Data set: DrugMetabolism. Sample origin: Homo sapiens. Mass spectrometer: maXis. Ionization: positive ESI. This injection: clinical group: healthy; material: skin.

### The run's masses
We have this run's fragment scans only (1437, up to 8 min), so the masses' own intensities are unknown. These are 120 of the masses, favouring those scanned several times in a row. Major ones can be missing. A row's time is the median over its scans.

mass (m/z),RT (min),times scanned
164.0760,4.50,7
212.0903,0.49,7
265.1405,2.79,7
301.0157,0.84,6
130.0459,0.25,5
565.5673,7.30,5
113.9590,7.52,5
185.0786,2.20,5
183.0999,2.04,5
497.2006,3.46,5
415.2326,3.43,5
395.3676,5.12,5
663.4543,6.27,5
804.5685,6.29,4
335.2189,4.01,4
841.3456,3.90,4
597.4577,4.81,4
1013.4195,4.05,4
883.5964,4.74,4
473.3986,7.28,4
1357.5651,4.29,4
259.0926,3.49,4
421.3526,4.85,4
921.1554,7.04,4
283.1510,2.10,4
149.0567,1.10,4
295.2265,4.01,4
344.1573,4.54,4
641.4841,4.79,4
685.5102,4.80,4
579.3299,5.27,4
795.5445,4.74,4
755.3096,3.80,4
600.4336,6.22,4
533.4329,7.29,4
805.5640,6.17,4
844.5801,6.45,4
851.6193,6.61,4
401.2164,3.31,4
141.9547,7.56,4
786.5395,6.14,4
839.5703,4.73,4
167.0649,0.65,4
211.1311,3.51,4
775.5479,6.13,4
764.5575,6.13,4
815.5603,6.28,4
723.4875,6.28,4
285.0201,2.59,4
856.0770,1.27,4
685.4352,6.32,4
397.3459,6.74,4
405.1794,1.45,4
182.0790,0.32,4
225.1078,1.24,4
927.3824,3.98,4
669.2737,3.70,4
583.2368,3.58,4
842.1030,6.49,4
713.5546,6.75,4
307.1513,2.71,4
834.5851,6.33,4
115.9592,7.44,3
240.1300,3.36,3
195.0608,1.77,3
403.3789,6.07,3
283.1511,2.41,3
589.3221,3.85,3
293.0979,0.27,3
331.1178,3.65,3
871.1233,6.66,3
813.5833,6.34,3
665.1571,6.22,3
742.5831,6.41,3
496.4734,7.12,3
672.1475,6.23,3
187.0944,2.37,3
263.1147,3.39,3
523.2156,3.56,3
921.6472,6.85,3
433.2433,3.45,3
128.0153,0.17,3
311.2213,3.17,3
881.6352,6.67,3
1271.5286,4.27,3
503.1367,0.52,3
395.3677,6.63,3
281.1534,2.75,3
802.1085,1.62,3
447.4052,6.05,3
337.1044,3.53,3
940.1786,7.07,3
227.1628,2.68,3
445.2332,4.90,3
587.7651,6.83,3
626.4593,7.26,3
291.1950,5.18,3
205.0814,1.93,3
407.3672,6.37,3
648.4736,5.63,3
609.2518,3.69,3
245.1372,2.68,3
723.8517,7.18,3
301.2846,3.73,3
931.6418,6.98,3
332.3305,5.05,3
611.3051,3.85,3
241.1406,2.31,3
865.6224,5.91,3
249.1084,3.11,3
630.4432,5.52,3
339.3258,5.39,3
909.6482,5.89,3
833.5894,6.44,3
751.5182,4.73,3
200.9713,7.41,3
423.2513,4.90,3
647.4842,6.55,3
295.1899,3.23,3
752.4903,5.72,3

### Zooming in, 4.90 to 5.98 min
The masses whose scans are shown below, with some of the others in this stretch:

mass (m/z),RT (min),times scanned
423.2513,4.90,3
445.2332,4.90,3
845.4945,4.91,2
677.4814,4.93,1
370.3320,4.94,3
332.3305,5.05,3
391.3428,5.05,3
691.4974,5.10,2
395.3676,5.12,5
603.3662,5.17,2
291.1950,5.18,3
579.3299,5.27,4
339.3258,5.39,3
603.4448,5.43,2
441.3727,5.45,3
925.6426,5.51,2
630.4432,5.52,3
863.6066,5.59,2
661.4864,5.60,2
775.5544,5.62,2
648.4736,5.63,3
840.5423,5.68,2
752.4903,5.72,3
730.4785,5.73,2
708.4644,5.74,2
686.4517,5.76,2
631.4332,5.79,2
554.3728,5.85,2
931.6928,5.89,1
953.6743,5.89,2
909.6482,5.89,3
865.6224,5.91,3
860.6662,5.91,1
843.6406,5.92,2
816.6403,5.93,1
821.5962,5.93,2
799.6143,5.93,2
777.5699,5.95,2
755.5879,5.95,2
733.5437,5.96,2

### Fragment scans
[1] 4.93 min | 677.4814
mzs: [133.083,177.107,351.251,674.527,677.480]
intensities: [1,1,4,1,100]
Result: Likely formula C34H70O11 ([M+Na]+, ion C34H70NaO11+). This ion alone may not settle the call.

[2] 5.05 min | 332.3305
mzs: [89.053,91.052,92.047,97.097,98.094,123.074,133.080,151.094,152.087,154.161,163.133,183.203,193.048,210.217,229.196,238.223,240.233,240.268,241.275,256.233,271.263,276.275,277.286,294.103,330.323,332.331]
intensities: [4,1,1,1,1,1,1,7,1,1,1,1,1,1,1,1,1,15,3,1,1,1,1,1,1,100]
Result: Benzyl-dimethyl-tetradecylammonium, CCCCCCCCCCCCCC[N+](C)(C)Cc1ccccc1 or a close isomer (C23H42N, [M]+).
Peaks: 332.331 precursor | 277.286 C20H37+ (loss of C3H5N) | 240.268 C16H34N+ (loss of C7H8) | 92.047 C6H6N+ | 91.052 C7H7+

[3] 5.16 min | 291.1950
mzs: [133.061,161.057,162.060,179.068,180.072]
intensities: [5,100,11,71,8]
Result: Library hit: Octinoxate; C18H26O3; [M+H]+; CCCCC(CC)COC(=O)C=Cc1ccc(OC)cc1.
Peaks: 179.068 C10H11O3+ (piece *OC(=O)C=Cc1ccc(OC)cc1)

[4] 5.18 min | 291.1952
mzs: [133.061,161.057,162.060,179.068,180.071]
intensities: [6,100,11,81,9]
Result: Neutral formula C18H26O3 ([M+H]+); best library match Octinoxate, SMILES CCCCC(CC)COC(=O)C=Cc1ccc(OC)cc1.
Peaks: 179.068 C10H11O3+ (piece *OC(=O)C=Cc1ccc(OC)cc1)

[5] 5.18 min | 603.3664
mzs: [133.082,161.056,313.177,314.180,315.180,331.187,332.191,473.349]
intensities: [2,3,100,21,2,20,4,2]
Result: Comes out with scan 3, and the two masses fit one molecule, C18H26O3, as [M+H]+ there and [2M+Na]+ here. The ion is then C36H52NaO6+.

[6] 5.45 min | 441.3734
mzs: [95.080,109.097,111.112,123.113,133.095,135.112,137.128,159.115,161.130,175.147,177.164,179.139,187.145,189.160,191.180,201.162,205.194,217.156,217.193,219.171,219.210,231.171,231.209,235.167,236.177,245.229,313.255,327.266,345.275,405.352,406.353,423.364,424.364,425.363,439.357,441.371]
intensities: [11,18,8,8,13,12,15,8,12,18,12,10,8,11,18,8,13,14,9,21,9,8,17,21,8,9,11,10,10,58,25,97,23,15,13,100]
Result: The ion is C30H49O2+.
Peaks: 441.371 precursor | 423.364 C30H47O+ (loss of H2O) | 405.352 C30H45+ (loss of 2 H2O) | 345.275 C23H37O2+ (loss of C7H12) | 327.266 C23H35O+ | 235.167 C15H23O2+ | 231.209 C17H27+ | 231.171 C16H23O+ | 219.210 C16H27+ | 219.171 C15H23O+ | 217.193 C16H25+ | 217.156 C15H21O+ | 205.194 C15H25+ | 201.162 C15H21+ | 191.180 C14H23+ | 177.164 C13H21+ | 175.147 C13H19+ | 159.115 C12H15+

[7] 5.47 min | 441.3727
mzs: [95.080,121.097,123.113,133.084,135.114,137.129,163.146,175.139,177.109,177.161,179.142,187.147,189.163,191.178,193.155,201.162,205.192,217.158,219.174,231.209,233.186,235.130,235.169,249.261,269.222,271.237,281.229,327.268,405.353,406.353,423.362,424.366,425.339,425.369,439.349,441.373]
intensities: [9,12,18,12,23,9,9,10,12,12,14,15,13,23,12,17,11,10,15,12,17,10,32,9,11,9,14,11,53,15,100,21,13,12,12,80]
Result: Likely formula C30H48O2 ([M+H]+, ion C30H49O2+).
Peaks: 441.373 precursor | 425.339 C29H45O2+ (loss of CH4) | 423.362 C30H47O+ (loss of H2O) | 405.353 C30H45+ (loss of 2 H2O) | 327.268 C23H35O+ | 235.169 C15H23O2+ | 231.209 C17H27+ | 219.174 C15H23O+ | 217.158 C15H21O+ | 201.162 C15H21+ | 191.178 C14H23+ | 189.163 C14H21+ | 187.147 C14H19+ | 179.142 C12H19O+ | 163.146 C12H19+

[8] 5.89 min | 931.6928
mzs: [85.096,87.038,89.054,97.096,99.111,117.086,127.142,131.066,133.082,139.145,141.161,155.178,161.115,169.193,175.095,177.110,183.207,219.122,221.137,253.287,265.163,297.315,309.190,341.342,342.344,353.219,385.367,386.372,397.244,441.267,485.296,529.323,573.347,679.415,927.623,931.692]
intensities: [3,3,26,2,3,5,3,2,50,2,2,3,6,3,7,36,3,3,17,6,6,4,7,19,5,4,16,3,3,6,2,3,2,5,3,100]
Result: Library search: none. Formula: undetermined. By mass alone: 169.193 C12H25+, 155.178 C11H23+.

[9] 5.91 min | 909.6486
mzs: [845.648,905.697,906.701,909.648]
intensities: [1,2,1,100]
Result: Best ion formula, uncertain: C46H94NaO15+. This ion alone may not settle the call.

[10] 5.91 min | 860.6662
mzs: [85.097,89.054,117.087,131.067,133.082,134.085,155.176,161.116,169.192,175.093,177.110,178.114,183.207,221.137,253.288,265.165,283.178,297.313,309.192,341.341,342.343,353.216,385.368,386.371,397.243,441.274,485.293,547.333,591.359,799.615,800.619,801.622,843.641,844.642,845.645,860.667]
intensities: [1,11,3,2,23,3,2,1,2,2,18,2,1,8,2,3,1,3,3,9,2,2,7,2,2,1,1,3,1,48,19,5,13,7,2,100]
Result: Tentatively CCCCCCCCCCCCCCCCCCOCCOCCOCCOCCOCCOCCOCCOCCOCCOCCOCCOCCOCCO or a related isomer (C44H90O14, [M+NH4]+).
Peaks: 860.667 precursor | 843.641 C44H91O14+ (loss of NH3) | 799.615 C42H87O13+ (loss of C2H7NO) | 547.333 C24H51O13+ | 385.368 C24H49O3+ | 353.216 C16H33O8+ | 341.341 C22H45O2+ | 297.313 C20H41O+ | 265.165 C12H25O6+ | 253.288 C18H37+ | 221.137 C10H21O5+ | 177.110 C8H17O4+

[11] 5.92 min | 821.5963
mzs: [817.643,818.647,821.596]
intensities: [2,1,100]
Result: Best ion formula, uncertain: C42H86NaO13+. This ion alone may not settle the call.

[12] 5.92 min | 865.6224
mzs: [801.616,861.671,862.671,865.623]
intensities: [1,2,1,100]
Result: Appears at about the same time as scan 10, and the two masses fit one molecule, C44H90O14, as [M+NH4]+ there and [M+Na]+ here. The ion is then C44H90NaO14+.

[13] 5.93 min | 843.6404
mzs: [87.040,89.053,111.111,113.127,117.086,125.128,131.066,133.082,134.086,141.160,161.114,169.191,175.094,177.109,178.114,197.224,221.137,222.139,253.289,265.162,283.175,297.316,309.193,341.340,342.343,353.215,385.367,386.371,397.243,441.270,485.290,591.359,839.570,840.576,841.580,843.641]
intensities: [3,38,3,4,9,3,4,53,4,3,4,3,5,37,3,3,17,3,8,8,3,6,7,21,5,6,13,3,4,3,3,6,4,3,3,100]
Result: Comes out with scan 10, and together they fit one molecule, C44H90O14, as [M+NH4]+ there and [M+H]+ here. The ion is then C44H91O14+.
Peaks: 843.641 precursor | 591.359 C26H55O14+ | 485.290 C22H45O11+ | 441.270 C20H41O10+ | 397.243 C18H37O9+ | 385.367 C24H49O3+ | 353.215 C16H33O8+ | 341.340 C22H45O2+ | 297.316 C20H41O+ | 283.175 C12H27O7+ | 265.162 C12H25O6+ | 253.289 C18H37+ | 221.137 C10H21O5+ | 197.224 C14H29+ | 177.109 C8H17O4+ | 175.094 C8H15O4+

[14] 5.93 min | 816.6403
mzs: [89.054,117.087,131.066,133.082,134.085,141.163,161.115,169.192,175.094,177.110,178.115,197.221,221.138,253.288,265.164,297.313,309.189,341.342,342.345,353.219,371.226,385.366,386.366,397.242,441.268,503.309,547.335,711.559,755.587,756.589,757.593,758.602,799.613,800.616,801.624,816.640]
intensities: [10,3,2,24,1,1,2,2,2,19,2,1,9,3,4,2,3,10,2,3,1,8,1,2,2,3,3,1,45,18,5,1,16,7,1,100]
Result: Likely formula C42H86O13 ([M+NH4]+, ion C42H90NO13+).
Peaks: 816.640 precursor | 799.613 C42H87O13+ (loss of NH3) | 755.587 C40H83O12+ (loss of C2H7NO) | 547.335 C24H51O13+ | 503.309 C22H47O12+ | 397.242 C18H37O9+ | 385.366 C24H49O3+ | 341.342 C22H45O2+ | 309.189 C14H29O7+ | 297.313 C20H41O+ | 265.164 C12H25O6+ | 253.288 C18H37+ | 221.138 C10H21O5+ | 177.110 C8H17O4+ | 175.094 C8H15O4+ | 161.115 C8H17O3+
Possible structures for C42H86O13 [M+NH4]+ (probability): CCCCCCCCCCCCCCCCCCOCCOCCOCCOCCOCCOCCOCCOCCOCCOCCOCCOCCO, p=0.21 | not listed, p=0.79

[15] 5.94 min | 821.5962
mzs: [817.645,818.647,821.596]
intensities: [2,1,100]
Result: Elutes with scan 14, and the two masses fit one molecule, C42H86O13, as [M+NH4]+ there and [M+Na]+ here. That would make the ion C42H86NaO13+.

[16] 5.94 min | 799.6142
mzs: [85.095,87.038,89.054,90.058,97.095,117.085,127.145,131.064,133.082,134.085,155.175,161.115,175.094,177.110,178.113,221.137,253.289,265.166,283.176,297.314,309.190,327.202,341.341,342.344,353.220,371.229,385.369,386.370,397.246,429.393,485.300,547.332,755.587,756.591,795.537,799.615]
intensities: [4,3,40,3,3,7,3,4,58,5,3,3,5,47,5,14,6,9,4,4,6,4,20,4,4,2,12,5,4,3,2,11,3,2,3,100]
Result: Comes out with scan 14, and together they fit one molecule, C42H86O13, as [M+NH4]+ there and [M+H]+ here. That would make the ion C42H87O13+.
Peaks: 799.615 precursor | 755.587 C40H83O12+ (loss of C2H4O) | 547.332 C24H51O13+ | 429.393 C26H53O4+ | 385.369 C24H49O3+ | 371.229 C16H35O9+ | 341.341 C22H45O2+ | 327.202 C14H31O8+ | 309.190 C14H29O7+ | 297.314 C20H41O+ | 283.176 C12H27O7+ | 265.166 C12H25O6+ | 253.289 C18H37+ | 221.137 C10H21O5+ | 177.110 C8H17O4+ | 175.094 C8H15O4+ | 161.115 C8H17O3+
Possible structures for C42H86O13 [M+H]+ (probability): CCCCCCCCCCCCCCCCCCOCCOCCOCCOCCOCCOCCOCCOCCOCCOCCOCCOCCO, p=0.38 | not listed, p=0.62

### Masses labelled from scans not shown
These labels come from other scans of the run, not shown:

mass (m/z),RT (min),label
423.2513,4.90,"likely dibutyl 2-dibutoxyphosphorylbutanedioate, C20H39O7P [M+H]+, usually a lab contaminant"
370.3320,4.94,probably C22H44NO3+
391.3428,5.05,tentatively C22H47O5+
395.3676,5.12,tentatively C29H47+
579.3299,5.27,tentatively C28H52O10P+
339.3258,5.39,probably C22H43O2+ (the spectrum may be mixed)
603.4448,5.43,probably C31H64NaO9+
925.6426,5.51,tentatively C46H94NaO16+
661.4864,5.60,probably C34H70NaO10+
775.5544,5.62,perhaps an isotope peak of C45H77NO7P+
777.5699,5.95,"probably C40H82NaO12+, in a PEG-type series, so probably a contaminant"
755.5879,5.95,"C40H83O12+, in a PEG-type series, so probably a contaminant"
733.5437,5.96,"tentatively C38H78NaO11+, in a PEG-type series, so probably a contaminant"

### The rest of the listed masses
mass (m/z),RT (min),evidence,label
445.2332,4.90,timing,"probably [M+Na]+ of the molecule that gives 423.2513 (likely dibutyl 2-dibutoxyphosphorylbutanedioate), usually a lab contaminant"
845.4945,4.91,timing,"probably [2M+H]+ of the molecule that gives 423.2513 (likely dibutyl 2-dibutoxyphosphorylbutanedioate), usually a lab contaminant"
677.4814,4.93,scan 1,probably C34H70O11 [M+Na]+
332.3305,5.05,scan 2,"Benzyl-dimethyl-tetradecylammonium or an isomer, C23H42N [M]+, usually a lab contaminant"
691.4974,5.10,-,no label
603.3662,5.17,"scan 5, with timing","probably [2M+Na]+ of the molecule that gives 291.1950 (putatively Octinoxate), usually a lab contaminant"
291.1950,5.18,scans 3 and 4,"putatively Octinoxate, C18H26O3 [M+H]+, usually a lab contaminant"
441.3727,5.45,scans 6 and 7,probably C30H48O2 [M+H]+
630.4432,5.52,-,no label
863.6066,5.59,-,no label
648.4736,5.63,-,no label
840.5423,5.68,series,"probably an ethoxylated polymer, in a series 44.026 Da apart in neutral mass"
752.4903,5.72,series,"probably an ethoxylated polymer, in a series 44.026 Da apart in neutral mass"
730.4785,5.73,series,"probably an ethoxylated polymer, in a series 44.026 Da apart in neutral mass"
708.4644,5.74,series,"probably an ethoxylated polymer, in a series 44.026 Da apart in neutral mass"
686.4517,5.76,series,"probably an ethoxylated polymer, in a series 44.026 Da apart in neutral mass"
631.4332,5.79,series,"probably an ethoxylated polymer, in a series 44.026 Da apart in neutral mass"
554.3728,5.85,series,"probably an ethoxylated polymer, in a series 44.026 Da apart in neutral mass"
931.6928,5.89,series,"probably an ethoxylated polymer, in a series 44.026 Da apart in neutral mass"
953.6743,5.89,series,"probably an ethoxylated polymer, in a series 44.026 Da apart in neutral mass"
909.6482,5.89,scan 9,"tentatively C46H94NaO15+, in a PEG-type series, so probably a contaminant"
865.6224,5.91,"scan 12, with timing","probably [M+Na]+ of the molecule that gives 860.6662 (C44H90O14), usually a lab contaminant"
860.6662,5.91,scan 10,"tentatively CCCCCCCCCCCCCCCCCCOCCOCCOCCOCCOCCOCCOCCOCCOCCOCCOCCOCCOCCO or an isomer, C44H90O14 [M+NH4]+, usually a lab contaminant"
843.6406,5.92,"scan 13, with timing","probably [M+H]+ of the molecule that gives 860.6662 (C44H90O14), usually a lab contaminant"
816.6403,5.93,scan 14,probably C42H86O13 [M+NH4]+
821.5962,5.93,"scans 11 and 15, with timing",probably [M+Na]+ of the molecule that gives 816.6403 (C42H86O13)
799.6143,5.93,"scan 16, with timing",probably [M+H]+ of the molecule that gives 816.6403 (C42H86O13)

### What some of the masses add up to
- At 4.90 min, 3 masses probably come from one molecule, likely dibutyl 2-dibutoxyphosphorylbutanedioate (C20H39O7P), usually a lab contaminant: 423.2513 [M+H]+, 445.2332 [M+Na]+ and 845.4945 [2M+H]+.
- At 5.18 min, 2 masses probably come from one molecule, putatively Octinoxate (C18H26O3), usually a lab contaminant: 291.1950 [M+H]+ and 603.3662 [2M+Na]+.
- At 5.91 min, 3 masses probably come from one molecule, tentatively CCCCCCCCCCCCCCCCCCOCCOCCOCCOCCOCCOCCOCCOCCOCCOCCOCCOCCOCCO or an isomer (C44H90O14), usually a lab contaminant: 860.6662 [M+NH4]+, 843.6406 [M+H]+ and 865.6224 [M+Na]+.
- At 5.93 min, 3 masses probably come from one molecule, C42H86O13: 816.6403 [M+NH4]+, 799.6143 [M+H]+ and 821.5962 [M+Na]+.